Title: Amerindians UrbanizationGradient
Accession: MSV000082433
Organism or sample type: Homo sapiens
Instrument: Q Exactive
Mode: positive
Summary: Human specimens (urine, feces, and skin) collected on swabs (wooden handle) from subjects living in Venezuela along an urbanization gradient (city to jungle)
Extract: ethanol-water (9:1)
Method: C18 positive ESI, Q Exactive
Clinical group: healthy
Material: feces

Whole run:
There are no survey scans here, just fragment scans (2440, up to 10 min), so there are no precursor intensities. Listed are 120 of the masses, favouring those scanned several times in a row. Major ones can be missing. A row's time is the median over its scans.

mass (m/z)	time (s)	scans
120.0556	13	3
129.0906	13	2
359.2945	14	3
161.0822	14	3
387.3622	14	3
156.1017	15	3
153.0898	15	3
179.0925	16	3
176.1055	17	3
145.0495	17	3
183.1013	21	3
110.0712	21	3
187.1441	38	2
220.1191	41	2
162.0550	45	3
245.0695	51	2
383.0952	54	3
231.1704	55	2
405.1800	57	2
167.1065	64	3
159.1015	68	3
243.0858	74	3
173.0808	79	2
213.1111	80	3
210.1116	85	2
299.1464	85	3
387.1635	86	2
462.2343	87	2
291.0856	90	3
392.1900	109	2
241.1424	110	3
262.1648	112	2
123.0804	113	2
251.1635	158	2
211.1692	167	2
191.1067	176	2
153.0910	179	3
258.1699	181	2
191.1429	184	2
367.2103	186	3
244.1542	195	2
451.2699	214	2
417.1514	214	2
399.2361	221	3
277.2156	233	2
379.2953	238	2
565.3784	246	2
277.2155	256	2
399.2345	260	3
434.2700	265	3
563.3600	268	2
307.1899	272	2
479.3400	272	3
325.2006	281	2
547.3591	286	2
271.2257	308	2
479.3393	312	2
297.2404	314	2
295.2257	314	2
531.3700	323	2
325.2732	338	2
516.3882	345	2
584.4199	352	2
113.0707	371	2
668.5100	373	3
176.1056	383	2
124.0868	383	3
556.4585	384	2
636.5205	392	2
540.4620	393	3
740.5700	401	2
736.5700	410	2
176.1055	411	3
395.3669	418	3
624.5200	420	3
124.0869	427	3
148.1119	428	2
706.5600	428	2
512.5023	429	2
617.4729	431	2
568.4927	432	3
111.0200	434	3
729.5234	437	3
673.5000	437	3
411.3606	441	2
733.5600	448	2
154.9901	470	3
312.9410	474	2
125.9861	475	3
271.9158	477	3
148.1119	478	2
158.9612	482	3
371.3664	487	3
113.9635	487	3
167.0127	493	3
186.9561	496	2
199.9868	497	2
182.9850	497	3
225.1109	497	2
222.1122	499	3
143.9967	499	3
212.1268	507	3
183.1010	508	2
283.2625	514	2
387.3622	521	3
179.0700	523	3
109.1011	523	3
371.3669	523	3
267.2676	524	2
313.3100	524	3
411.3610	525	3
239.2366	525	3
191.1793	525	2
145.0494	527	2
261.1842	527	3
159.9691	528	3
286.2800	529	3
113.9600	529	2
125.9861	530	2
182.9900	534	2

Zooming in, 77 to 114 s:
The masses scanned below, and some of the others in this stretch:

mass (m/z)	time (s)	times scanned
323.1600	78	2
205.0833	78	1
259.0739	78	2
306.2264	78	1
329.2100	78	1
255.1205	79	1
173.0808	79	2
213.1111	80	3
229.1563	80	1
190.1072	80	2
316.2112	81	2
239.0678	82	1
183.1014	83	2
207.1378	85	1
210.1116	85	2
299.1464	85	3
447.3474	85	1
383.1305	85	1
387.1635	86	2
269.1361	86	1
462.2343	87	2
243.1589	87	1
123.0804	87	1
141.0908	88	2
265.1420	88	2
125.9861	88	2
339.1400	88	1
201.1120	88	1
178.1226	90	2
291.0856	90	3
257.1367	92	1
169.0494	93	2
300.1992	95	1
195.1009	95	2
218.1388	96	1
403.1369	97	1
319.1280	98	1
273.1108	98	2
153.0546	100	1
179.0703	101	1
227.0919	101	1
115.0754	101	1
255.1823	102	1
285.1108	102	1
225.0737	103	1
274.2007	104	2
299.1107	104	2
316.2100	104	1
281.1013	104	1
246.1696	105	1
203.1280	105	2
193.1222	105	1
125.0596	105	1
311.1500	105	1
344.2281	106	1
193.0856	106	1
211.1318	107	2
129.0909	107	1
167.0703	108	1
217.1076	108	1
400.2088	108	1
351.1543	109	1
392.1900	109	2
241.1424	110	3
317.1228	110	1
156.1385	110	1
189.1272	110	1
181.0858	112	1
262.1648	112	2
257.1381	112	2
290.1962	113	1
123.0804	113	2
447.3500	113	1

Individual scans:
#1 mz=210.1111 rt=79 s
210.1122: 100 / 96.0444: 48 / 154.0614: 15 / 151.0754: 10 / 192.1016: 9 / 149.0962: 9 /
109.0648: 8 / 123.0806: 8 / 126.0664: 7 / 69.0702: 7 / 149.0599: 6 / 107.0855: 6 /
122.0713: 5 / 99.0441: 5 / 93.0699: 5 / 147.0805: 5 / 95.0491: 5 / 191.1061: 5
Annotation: The ion is C11H16NO3+. A better scan would help confirm this. (p = 0.96).
Annotated peaks: 69.0702: C5H9+ | 93.0699: C7H9+ | 95.0491: C6H7O+ | 96.0444: C5H6NO+ | 99.0441: C5H7O2+ | 107.0855: C8H11+ | 109.0648: C7H9O+ | 147.0805: C10H11O+ (loss of CH5NO2) | 149.0599: C9H9O2+ (loss of C2H7NO) | 149.0962: C10H13O+ (loss of CH3NO2) | 151.0754: C9H11O2+ (loss of C2H5NO) | 192.1016: C11H14NO2+ (loss of H2O) | 210.1122: precursor

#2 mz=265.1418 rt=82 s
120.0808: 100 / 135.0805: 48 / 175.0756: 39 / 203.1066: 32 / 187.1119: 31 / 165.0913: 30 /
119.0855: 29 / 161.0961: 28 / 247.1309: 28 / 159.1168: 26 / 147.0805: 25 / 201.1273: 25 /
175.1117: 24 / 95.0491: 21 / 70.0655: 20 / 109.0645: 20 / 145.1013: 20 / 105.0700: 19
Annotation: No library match. No confident formula. Losses from the precursor: H2O to 247.1309. By mass alone: 159.1168 C12H15+, 145.1013 C11H13+, 135.0805 C9H11O+, 120.0808 C8H10N+, 119.0855 C9H11+, 105.0700 C8H9+, 95.0491 C6H7O+, 70.0655 C4H8N+. Often a marker: 120.0808 (phenylalanine immonium), 70.0655 (proline immonium); isomers are possible.

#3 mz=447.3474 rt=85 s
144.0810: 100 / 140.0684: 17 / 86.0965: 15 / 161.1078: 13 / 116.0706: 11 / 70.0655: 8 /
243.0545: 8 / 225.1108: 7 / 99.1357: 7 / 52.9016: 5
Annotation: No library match. No confident formula. By mass alone: 161.1078 C10H13N2+, 144.0810 C10H10N+, 116.0706 C5H10NO2+, 86.0965 C5H12N+, 70.0655 C4H8N+.

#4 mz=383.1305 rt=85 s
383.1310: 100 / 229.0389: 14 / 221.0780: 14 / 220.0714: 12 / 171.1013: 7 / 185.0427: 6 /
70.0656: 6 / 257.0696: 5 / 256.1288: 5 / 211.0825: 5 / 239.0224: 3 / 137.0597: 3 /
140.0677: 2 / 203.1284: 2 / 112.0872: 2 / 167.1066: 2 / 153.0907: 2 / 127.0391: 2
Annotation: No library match. No confident formula. Losses from the precursor: C6H10O5 to 221.0780. By mass alone: 127.0391 C6H7O3+, 70.0656 C4H8N+. Often a marker: 70.0656 (proline immonium); isomers are possible.

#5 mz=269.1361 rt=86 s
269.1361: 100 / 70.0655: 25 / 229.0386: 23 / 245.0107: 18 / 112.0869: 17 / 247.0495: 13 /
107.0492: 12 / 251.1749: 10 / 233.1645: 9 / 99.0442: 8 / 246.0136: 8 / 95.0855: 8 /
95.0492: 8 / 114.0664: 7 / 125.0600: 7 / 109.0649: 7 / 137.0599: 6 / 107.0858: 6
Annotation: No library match. No confident formula. By mass alone: 112.0869 C5H10N3+, 107.0858 C8H11+, 99.0442 C5H7O2+, 95.0855 C7H11+, 70.0655 C4H8N+. Often a marker: 70.0655 (proline immonium); isomers are possible.

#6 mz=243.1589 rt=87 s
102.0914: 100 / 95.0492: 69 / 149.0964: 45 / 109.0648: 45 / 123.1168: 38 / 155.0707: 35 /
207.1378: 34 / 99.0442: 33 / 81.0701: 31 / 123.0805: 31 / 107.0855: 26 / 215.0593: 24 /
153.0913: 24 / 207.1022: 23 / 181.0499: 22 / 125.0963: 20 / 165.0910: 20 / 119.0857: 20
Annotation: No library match. No confident formula. Losses from the precursor: 2 H2O to 207.1378. By mass alone: 155.0707 C8H11O3+, 123.1168 C9H15+, 109.0648 C7H9O+, 107.0855 C8H11+, 99.0442 C5H7O2+, 95.0492 C6H7O+, 81.0701 C6H9+.

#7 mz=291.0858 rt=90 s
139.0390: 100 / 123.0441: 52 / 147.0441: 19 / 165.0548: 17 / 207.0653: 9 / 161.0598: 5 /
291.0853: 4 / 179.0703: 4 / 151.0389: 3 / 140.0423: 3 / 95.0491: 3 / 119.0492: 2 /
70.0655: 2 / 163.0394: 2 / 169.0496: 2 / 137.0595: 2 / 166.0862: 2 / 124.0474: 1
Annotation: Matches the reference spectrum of epicatechin. Formula C15H14O6, ion [M+H]+, structure Oc1cc(O)c2c(c1)OC(c1ccc(O)c(O)c1)C(O)C2. Alternative with the same formula: 3`,4,4`,5,7-Pentahydroxyflavan (Oc1cc(O)c2c(c1)OC(c1ccc(O)c(O)c1)CC2O).
Annotated peaks: 95.0491: C6H7O+ | 119.0492: C8H7O+ | 123.0441: C7H7O2+ | 139.0390: C7H7O3+ | 147.0441: C9H7O2+ | 151.0389: C8H7O3+ | 161.0598: C10H9O2+ | 163.0394: C9H7O3+ | 165.0548: C9H9O3+ | 169.0496: C8H9O4+ | 179.0703: C10H11O3+ | 207.0653: C11H11O4+ (loss of C4H4O2) | 291.0853: precursor

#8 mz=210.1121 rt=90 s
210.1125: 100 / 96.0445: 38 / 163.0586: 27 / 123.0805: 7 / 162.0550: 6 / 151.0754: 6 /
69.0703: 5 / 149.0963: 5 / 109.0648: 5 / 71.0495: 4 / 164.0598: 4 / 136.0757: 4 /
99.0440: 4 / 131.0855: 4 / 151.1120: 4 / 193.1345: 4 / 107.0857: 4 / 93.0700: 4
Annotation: The ion is C11H16NO3+. (p = 0.98).
Annotated peaks: 69.0703: C5H9+ | 71.0495: C4H7O+ | 93.0700: C7H9+ | 96.0445: C5H6NO+ | 99.0440: C5H7O2+ | 107.0857: C8H11+ | 109.0648: C7H9O+ | 131.0855: C10H11+ (loss of CH5NO3) | 136.0757: C8H10NO+ (loss of C3H6O2) | 149.0963: C10H13O+ (loss of CH3NO2) | 151.0754: C9H11O2+ (loss of C2H5NO) | 151.1120: C10H15O+ (loss of CHNO2) | 162.0550: C9H8NO2+ | 210.1125: precursor

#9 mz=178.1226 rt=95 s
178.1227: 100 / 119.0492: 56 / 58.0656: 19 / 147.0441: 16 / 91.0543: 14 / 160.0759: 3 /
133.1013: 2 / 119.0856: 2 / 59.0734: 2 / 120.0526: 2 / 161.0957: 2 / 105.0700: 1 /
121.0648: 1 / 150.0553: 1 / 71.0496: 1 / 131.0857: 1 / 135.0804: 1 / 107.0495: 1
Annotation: The ion is C11H16NO+. (p = 1.00).
Annotated peaks: 58.0656: C3H8N+ | 91.0543: C7H7+ (loss of C4H9NO) | 119.0492: C8H7O+ (loss of C3H9N) | 178.1227: precursor
Ranked candidates for C11H16NO [M]+: (2-formylphenyl)methyl-trimethylazanium, C[N+](C)(C)Cc1ccccc1C=O (16%) | trimethyl(phenacyl)azanium, C[N+](C)(C)CC(=O)c1ccccc1 (9%) | (3-formylphenyl)methyl-trimethylazanium, C[N+](C)(C)Cc1cccc(C=O)c1 (6%) | none of these (69%)

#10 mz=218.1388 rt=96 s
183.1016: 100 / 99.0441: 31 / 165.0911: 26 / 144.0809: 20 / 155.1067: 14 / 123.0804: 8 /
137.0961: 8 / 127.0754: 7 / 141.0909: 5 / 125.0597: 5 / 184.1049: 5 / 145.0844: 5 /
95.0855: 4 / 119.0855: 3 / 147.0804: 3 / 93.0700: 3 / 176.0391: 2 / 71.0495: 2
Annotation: C10H20NO4+; most likely C10H16O4 as [M+NH4]+. No structure assigned. (p = 0.98).
Annotated peaks: 99.0441: C5H7O2+ | 125.0597: C7H9O2+ | 127.0754: C7H11O2+ (loss of C3H9NO2) | 137.0961: C9H13O+ | 141.0909: C8H13O2+ (loss of C2H7NO2) | 155.1067: C9H15O2+ (loss of CH5NO2) | 165.0911: C10H13O2+ (loss of 2 H2O + NH3) | 183.1016: C10H15O3+ (loss of H2O + NH3)
Ranked candidates for C10H16O4 [M+NH4]+: 6,9-dioxo-decanoic acid, CC(=O)CCC(=O)CCCCC(=O)O (17%) | none of these (83%)

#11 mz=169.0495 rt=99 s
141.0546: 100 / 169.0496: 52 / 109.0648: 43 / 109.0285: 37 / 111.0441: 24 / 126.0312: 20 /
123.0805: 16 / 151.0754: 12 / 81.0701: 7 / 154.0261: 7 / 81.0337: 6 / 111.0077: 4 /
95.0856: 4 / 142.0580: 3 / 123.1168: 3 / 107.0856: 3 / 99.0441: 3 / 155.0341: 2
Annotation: The ion is C8H9O4+. (p = 1.00).
Annotated peaks: 81.0337: C5H5O+ (loss of C3H4O3) | 81.0701: C6H9+ (loss of C2O4) | 109.0285: C6H5O2+ (loss of C2H4O2) | 111.0077: C5H3O3+ (loss of C3H6O) | 111.0441: C6H7O2+ (loss of C2H2O2) | 126.0312: C6H6O3+• | 141.0546: C7H9O3+ (loss of CO) | 169.0496: precursor

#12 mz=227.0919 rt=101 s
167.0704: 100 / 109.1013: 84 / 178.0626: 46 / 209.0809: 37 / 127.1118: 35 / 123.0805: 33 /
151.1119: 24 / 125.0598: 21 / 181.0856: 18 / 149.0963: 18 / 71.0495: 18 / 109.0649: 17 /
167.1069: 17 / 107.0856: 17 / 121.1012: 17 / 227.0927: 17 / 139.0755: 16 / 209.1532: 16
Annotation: The ion is best explained as C11H15O5+.
Annotated peaks: 71.0495: C4H7O+ | 107.0856: C8H11+ | 109.0649: C7H9O+ | 109.1013: C8H13+ | 125.0598: C7H9O2+ | 127.1118: C8H15O+ (loss of C3O4) | 139.0755: C8H11O2+ (loss of C3H4O3) | 149.0963: C10H13O+ (loss of CH2O4) | 167.0704: C9H11O3+ (loss of C2H4O2) | 178.0626: C10H10O3+• | 181.0856: C10H13O3+ (loss of CH2O2) | 209.0809: C11H13O4+ (loss of H2O) | 227.0927: precursor

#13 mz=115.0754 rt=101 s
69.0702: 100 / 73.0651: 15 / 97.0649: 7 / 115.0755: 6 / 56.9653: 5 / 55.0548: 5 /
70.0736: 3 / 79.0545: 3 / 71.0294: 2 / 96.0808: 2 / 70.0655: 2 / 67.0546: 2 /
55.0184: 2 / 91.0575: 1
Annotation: C6H11O2+; most likely C6H10O2 as [M+H]+. No structure assigned. (p = 0.97). Class: Lactones.
Annotated peaks: 55.0548: C4H7+ (loss of C2H4O2) | 69.0702: C5H9+ (loss of CH2O2) | 73.0651: C4H9O+ (loss of C2H2O) | 97.0649: C6H9O+ (loss of H2O) | 115.0755: precursor
Ranked candidates for C6H10O2 [M+H]+: Caprolactone, O=C1CCCCCO1 (27%) | 5-Hexanolide, CC1CCCC(=O)O1 (5%) | Gamma-Caprolactone, CCC1CCC(=O)O1 (4%) | none of these (64%)

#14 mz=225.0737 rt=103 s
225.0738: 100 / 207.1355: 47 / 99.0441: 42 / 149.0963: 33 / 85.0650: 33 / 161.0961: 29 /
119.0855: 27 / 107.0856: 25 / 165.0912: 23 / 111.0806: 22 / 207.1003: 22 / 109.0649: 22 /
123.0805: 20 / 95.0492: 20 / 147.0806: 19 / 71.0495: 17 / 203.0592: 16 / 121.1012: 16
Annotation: C9H14NaO5+; most likely C9H14O5 as [M+Na]+. No structure assigned. (p = 0.77).
Annotated peaks: 71.0495: C4H7O+ | 85.0650: C5H9O+ | 95.0492: C6H7O+ | 99.0441: C5H7O2+ | 107.0856: C8H11+ | 109.0649: C7H9O+ | 111.0806: C7H11O+ | 225.0738: precursor

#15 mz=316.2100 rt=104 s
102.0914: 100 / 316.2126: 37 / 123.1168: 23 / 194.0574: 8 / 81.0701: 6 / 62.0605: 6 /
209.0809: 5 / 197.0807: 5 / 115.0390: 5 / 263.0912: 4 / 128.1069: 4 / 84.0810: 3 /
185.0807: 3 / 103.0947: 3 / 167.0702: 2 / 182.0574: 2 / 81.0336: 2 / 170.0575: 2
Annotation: C16H30NO5+; most likely C16H29NO5 as [M+H]+. No structure assigned. (p = 0.88).
Annotated peaks: 62.0605: C2H8NO+ | 81.0701: C6H9+ | 102.0914: C5H12NO+ | 115.0390: C5H7O3+ | 123.1168: C9H15+ | 316.2126: precursor
Ranked candidates for C16H29NO5 [M+H]+: COC(=O)CCC(=O)OCCN1C(C)(C)CC(O)CC1(C)C (11%) | CC1(C)CC(OC(=O)CCCC(=O)O)CC(C)(C)N1CCO (in silico) (3%) | COC(=O)CCC(=O)OC1CC(C)(C)N(CCO)C(C)(C)C1 (in silico) (3%) | none of these (83%)

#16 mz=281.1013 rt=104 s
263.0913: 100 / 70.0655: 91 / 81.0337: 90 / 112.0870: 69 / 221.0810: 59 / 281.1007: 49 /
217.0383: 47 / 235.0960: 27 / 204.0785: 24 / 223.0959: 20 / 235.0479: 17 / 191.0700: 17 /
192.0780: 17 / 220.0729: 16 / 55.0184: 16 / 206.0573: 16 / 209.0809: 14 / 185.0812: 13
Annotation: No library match. Formula candidates: C9H18ClN4O4+, score 0.08. Losses from the precursor: H2O to 263.0913, CH2O2 to 235.0960, C2H4O2 to 221.0810. By mass alone: 112.0870 C5H10N3+, 81.0337 C5H5O+, 70.0655 C4H8N+, 55.0184 C3H3O+. Often a marker: 70.0655 (proline immonium); isomers are possible.

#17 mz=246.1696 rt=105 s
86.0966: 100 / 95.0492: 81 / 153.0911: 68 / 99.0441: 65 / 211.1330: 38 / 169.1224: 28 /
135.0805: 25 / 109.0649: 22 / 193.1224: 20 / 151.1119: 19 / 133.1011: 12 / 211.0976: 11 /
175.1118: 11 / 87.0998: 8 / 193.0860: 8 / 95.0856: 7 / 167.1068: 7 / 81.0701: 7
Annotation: The ion is C12H24NO4+. (p = 0.98).
Annotated peaks: 81.0701: C6H9+ | 95.0492: C6H7O+ | 95.0856: C7H11+ | 99.0441: C5H7O2+ | 109.0649: C7H9O+ | 135.0805: C9H11O+ | 151.1119: C10H15O+ | 153.0911: C9H13O2+ | 167.1068: C10H15O2+ | 169.1224: C10H17O2+ (loss of C2H7NO2) | 175.1118: C12H15O+ | 193.1224: C12H17O2+ (loss of 2 H2O + NH3) | 211.1330: C12H19O3+ (loss of H2O + NH3)

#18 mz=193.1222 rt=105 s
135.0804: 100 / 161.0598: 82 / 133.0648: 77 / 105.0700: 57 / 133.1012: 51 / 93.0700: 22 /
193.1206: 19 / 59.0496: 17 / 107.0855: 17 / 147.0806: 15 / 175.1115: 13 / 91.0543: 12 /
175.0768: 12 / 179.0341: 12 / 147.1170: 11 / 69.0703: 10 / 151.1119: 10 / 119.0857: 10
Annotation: The ion is C12H17O2+. (p = 0.99).
Annotated peaks: 59.0496: C3H7O+ | 69.0703: C5H9+ | 91.0543: C7H7+ | 93.0700: C7H9+ | 105.0700: C8H9+ (loss of C4H8O2) | 107.0855: C8H11+ (loss of C4H6O2) | 119.0857: C9H11+ (loss of C3H6O2) | 133.0648: C9H9O+ (loss of C3H8O) | 135.0804: C9H11O+ (loss of C3H6O) | 147.0806: C10H11O+ (loss of C2H6O) | 147.1170: C11H15+ (loss of CH2O2) | 151.1119: C10H15O+ (loss of C2H2O) | 175.1115: C12H15O+ (loss of H2O) | 193.1206: precursor

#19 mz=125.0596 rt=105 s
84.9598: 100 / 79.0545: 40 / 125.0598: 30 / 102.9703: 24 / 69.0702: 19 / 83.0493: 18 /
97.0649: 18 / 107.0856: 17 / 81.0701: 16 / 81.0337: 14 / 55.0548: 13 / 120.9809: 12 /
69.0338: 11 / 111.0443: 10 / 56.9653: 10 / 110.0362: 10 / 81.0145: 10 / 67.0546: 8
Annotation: C7H9O2+; most likely C7H8O2 as [M+H]+. No structure assigned.

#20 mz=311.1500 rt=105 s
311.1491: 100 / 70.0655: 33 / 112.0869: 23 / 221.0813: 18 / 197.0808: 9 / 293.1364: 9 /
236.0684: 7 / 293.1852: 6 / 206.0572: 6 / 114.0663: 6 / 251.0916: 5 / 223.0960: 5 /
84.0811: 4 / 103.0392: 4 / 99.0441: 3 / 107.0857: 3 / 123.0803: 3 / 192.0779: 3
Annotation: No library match. Formula candidates: C17H19N4O2+, score 0.56. Top candidate: [M+H]+ of C17H18N4O2. Under C17H19N4O2+: fragment formulas: 251.0916 C14H11N4O+, 221.0813 C13H9N4+, 114.0663 C4H8N3O+, 112.0869 C5H10N3+, 107.0857 C8H11+, 99.0441 C5H7O2+, 84.0811 C5H10N+, 70.0655 C4H8N+.

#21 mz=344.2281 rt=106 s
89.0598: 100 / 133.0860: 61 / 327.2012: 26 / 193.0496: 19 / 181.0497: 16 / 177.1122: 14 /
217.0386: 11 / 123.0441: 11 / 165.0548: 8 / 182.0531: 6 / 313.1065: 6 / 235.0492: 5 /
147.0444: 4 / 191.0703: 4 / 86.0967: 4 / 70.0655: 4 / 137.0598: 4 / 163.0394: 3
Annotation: [M+NH4]+ of C14H30O8, probably heptaethylene glycol, OCCOCCOCCOCCOCCOCCOCCO. (p = 0.79).
Annotated peaks: 89.0598: C4H9O2+ | 123.0441: C7H7O2+ | 147.0444: C9H7O2+ | 165.0548: C9H9O3+ | 177.1122: C8H17O4+ | 327.2012: C14H31O8+ (loss of NH3)
Ranked candidates for C14H30O8 [M+NH4]+: heptaethylene glycol, OCCOCCOCCOCCOCCOCCOCCO (79%) | none of these (21%)

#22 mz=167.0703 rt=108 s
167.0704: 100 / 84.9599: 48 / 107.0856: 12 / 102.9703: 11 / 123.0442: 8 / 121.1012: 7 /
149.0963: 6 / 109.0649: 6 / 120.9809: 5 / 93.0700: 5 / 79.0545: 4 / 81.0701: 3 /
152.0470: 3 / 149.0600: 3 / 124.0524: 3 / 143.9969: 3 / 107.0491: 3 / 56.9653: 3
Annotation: Appears at about the same time as scan 14, and together they fit one molecule, C9H14O5, as [M+Na]+ there and [M+H-2H2O]+ here. That would make the ion C9H11O3+.

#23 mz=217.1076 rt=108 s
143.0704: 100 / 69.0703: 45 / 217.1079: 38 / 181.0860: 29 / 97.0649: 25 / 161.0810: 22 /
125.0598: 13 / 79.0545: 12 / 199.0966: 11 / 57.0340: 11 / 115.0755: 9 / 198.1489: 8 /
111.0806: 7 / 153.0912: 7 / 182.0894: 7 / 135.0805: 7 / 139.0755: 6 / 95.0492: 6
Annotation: Ion formula probably C10H17O5+. (p = 0.70).
Annotated peaks: 57.0340: C3H5O+ | 69.0703: C5H9+ | 79.0545: C6H7+ | 95.0492: C6H7O+ | 97.0649: C6H9O+ | 111.0806: C7H11O+ | 115.0755: C6H11O2+ | 125.0598: C7H9O2+ (loss of C3H8O3) | 135.0805: C9H11O+ | 139.0755: C8H11O2+ (loss of C2H6O3) | 143.0704: C7H11O3+ (loss of C3H6O2) | 153.0912: C9H13O2+ (loss of CH2O2 + H2O) | 161.0810: C7H13O4+ (loss of C3H4O) | 181.0860: C10H13O3+ (loss of 2 H2O) | 199.0966: C10H15O4+ (loss of H2O) | 217.1079: precursor

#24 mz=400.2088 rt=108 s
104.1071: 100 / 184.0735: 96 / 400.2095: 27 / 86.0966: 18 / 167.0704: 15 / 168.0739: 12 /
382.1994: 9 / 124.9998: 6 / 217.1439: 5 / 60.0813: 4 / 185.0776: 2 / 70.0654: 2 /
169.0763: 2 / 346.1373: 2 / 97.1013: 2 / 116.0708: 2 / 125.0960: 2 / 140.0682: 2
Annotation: A weak lead: LPC 8:0;O, C16H34NO8P, [M+H]+. (p = 0.61).
Annotated peaks: 60.0813: C3H10N+ | 86.0966: C5H12N+ | 104.1071: C5H14NO+ | 124.9998: C2H6O4P+ | 167.0704: C9H11O3+ | 184.0735: C5H15NO4P+ | 217.1439: C11H21O4+ | 382.1994: C16H33NO7P+ (loss of H2O) | 400.2095: precursor

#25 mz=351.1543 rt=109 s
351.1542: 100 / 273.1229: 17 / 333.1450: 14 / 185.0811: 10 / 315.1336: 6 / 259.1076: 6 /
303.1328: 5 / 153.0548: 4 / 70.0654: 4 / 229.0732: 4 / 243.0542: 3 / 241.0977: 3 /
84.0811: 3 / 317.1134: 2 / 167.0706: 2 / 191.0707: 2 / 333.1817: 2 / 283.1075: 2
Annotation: Ion formula probably C17H23N2O6+. (p = 0.73).
Annotated peaks: 70.0654: C4H8N+ | 84.0811: C5H10N+ | 153.0548: C8H9O3+ | 167.0706: C9H11O3+ | 185.0811: C9H13O4+ | 191.0707: C11H11O3+ | 229.0732: C13H11NO3+• | 241.0977: C14H13N2O2+ | 259.1076: C14H15N2O3+ (loss of C3H8O3) | 273.1229: C15H17N2O3+ (loss of C2H6O3) | 283.1075: C16H15N2O3+ | 303.1328: C16H19N2O4+ (loss of CH4O2) | 315.1336: C17H19N2O4+ (loss of 2 H2O) | 317.1134: C16H17N2O5+ | 333.1450: C17H21N2O5+ (loss of H2O) | 351.1542: precursor

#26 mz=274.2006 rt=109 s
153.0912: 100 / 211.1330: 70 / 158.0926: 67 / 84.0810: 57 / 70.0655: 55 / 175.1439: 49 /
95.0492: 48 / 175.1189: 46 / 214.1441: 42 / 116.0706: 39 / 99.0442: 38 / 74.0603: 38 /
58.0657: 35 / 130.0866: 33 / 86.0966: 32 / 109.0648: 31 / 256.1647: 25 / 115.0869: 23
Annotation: The ion is C14H28NO4+. (p = 0.91). Class: Carboxylic acids and derivatives. A better scan would help confirm this.
Annotated peaks: 58.0657: C3H8N+ | 70.0655: C4H8N+ | 74.0603: C3H8NO+ | 84.0810: C5H10N+ | 86.0966: C5H12N+ | 95.0492: C6H7O+ | 99.0442: C5H7O2+ | 109.0648: C7H9O+ | 116.0706: C5H10NO2+ | 130.0866: C6H12NO2+ | 211.1330: C12H19O3+ | 214.1441: C11H20NO3+ (loss of C3H8O)

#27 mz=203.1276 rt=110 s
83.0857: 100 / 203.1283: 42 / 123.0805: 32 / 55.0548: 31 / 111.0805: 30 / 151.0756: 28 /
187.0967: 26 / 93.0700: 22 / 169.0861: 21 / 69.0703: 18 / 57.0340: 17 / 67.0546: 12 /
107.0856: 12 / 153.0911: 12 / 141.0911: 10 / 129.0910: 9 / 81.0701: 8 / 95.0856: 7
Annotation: The ion is C10H19O4+. (p = 0.98).
Annotated peaks: 55.0548: C4H7+ | 57.0340: C3H5O+ | 67.0546: C5H7+ | 69.0703: C5H9+ | 81.0701: C6H9+ | 83.0857: C6H11+ | 93.0700: C7H9+ | 95.0856: C7H11+ | 107.0856: C8H11+ | 111.0805: C7H11O+ (loss of C3H8O3) | 129.0910: C7H13O2+ (loss of C3H6O2) | 141.0911: C8H13O2+ (loss of C2H6O2) | 151.0756: C9H11O2+ | 153.0911: C9H13O2+ | 169.0861: C9H13O3+ | 187.0967: C9H15O4+ (loss of CH4) | 203.1283: precursor

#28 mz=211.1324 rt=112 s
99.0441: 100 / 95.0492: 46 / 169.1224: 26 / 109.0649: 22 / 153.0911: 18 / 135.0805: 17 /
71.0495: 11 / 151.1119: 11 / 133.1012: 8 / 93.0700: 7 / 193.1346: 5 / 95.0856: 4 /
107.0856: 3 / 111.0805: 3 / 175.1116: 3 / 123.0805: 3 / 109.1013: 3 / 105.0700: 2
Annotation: The ion is C12H19O3+. (p = 1.00).
Annotated peaks: 71.0495: C4H7O+ | 93.0700: C7H9+ | 95.0492: C6H7O+ | 95.0856: C7H11+ | 99.0441: C5H7O2+ | 109.0649: C7H9O+ | 135.0805: C9H11O+ (loss of C3H8O2) | 151.1119: C10H15O+ (loss of C2H4O2) | 153.0911: C9H13O2+ (loss of C3H6O) | 169.1224: C10H17O2+ (loss of C2H2O)

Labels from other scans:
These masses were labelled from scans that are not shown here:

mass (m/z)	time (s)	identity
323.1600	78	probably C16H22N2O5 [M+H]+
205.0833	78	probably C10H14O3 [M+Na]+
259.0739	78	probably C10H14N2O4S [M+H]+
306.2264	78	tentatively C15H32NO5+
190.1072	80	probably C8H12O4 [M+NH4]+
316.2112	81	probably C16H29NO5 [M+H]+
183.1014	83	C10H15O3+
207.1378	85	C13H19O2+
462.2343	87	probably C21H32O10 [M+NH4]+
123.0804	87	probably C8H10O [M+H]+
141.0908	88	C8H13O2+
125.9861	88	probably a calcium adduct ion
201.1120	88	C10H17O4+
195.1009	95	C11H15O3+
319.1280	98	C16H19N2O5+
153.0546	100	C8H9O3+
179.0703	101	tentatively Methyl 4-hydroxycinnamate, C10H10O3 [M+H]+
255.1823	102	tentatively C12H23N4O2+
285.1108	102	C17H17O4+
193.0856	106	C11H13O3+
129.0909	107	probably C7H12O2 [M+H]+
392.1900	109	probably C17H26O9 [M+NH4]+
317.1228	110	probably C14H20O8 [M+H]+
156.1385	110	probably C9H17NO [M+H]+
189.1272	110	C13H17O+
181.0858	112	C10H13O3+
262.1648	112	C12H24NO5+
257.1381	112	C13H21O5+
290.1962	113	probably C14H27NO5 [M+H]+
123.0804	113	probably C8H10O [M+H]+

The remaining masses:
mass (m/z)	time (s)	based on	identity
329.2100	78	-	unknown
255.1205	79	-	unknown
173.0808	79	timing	probably [M+H]+ of the molecule that gives 190.1072 (C8H12O4)
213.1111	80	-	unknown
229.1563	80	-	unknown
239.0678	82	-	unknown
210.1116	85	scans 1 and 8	probably C11H16NO3+
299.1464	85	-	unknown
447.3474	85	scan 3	unknown
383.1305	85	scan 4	unknown
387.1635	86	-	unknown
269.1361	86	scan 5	unknown
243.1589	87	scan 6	unknown
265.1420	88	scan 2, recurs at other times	unknown (perhaps background, or a peak's tail)
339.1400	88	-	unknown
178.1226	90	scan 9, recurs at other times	C11H16NO+ (perhaps background, or a peak's tail)
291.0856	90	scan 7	putatively epicatechin or an isomer, C15H14O6 [M+H]+
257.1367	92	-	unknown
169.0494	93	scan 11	C8H9O4+
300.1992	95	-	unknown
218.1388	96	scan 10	probably C10H16O4 [M+NH4]+
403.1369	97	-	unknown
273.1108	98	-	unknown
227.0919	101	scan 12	C11H15O5+
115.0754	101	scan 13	probably C6H10O2 [M+H]+
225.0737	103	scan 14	probably C9H14O5 [M+Na]+
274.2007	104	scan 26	probably C14H28NO4+
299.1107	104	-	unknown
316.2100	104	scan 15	probably C16H29NO5 [M+H]+
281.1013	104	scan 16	unknown
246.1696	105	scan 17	C12H24NO4+
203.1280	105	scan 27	C10H19O4+
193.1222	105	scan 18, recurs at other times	C12H17O2+ (perhaps background, or a peak's tail)
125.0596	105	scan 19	probably C7H8O2 [M+H]+
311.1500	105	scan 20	unknown
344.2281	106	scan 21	likely heptaethylene glycol, C14H30O8 [M+NH4]+, usually a lab contaminant
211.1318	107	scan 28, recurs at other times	C12H19O3+ (perhaps background, or a peak's tail)
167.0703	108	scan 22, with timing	probably [M+H-2H2O]+ of the molecule that gives 225.0737 (C9H14O5)
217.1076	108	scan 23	tentatively C10H17O5+
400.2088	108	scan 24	tentatively LPC 8:0;O, C16H34NO8P [M+H]+
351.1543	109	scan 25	tentatively C17H23N2O6+
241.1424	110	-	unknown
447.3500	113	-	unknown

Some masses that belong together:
- At 80 s, 2 masses probably come from one molecule, C8H12O4: 190.1072 [M+NH4]+ and 173.0808 [M+H]+.
- At 103 s, 2 masses probably come from one molecule, C9H14O5: 225.0737 [M+Na]+ and 167.0703 [M+H-2H2O]+.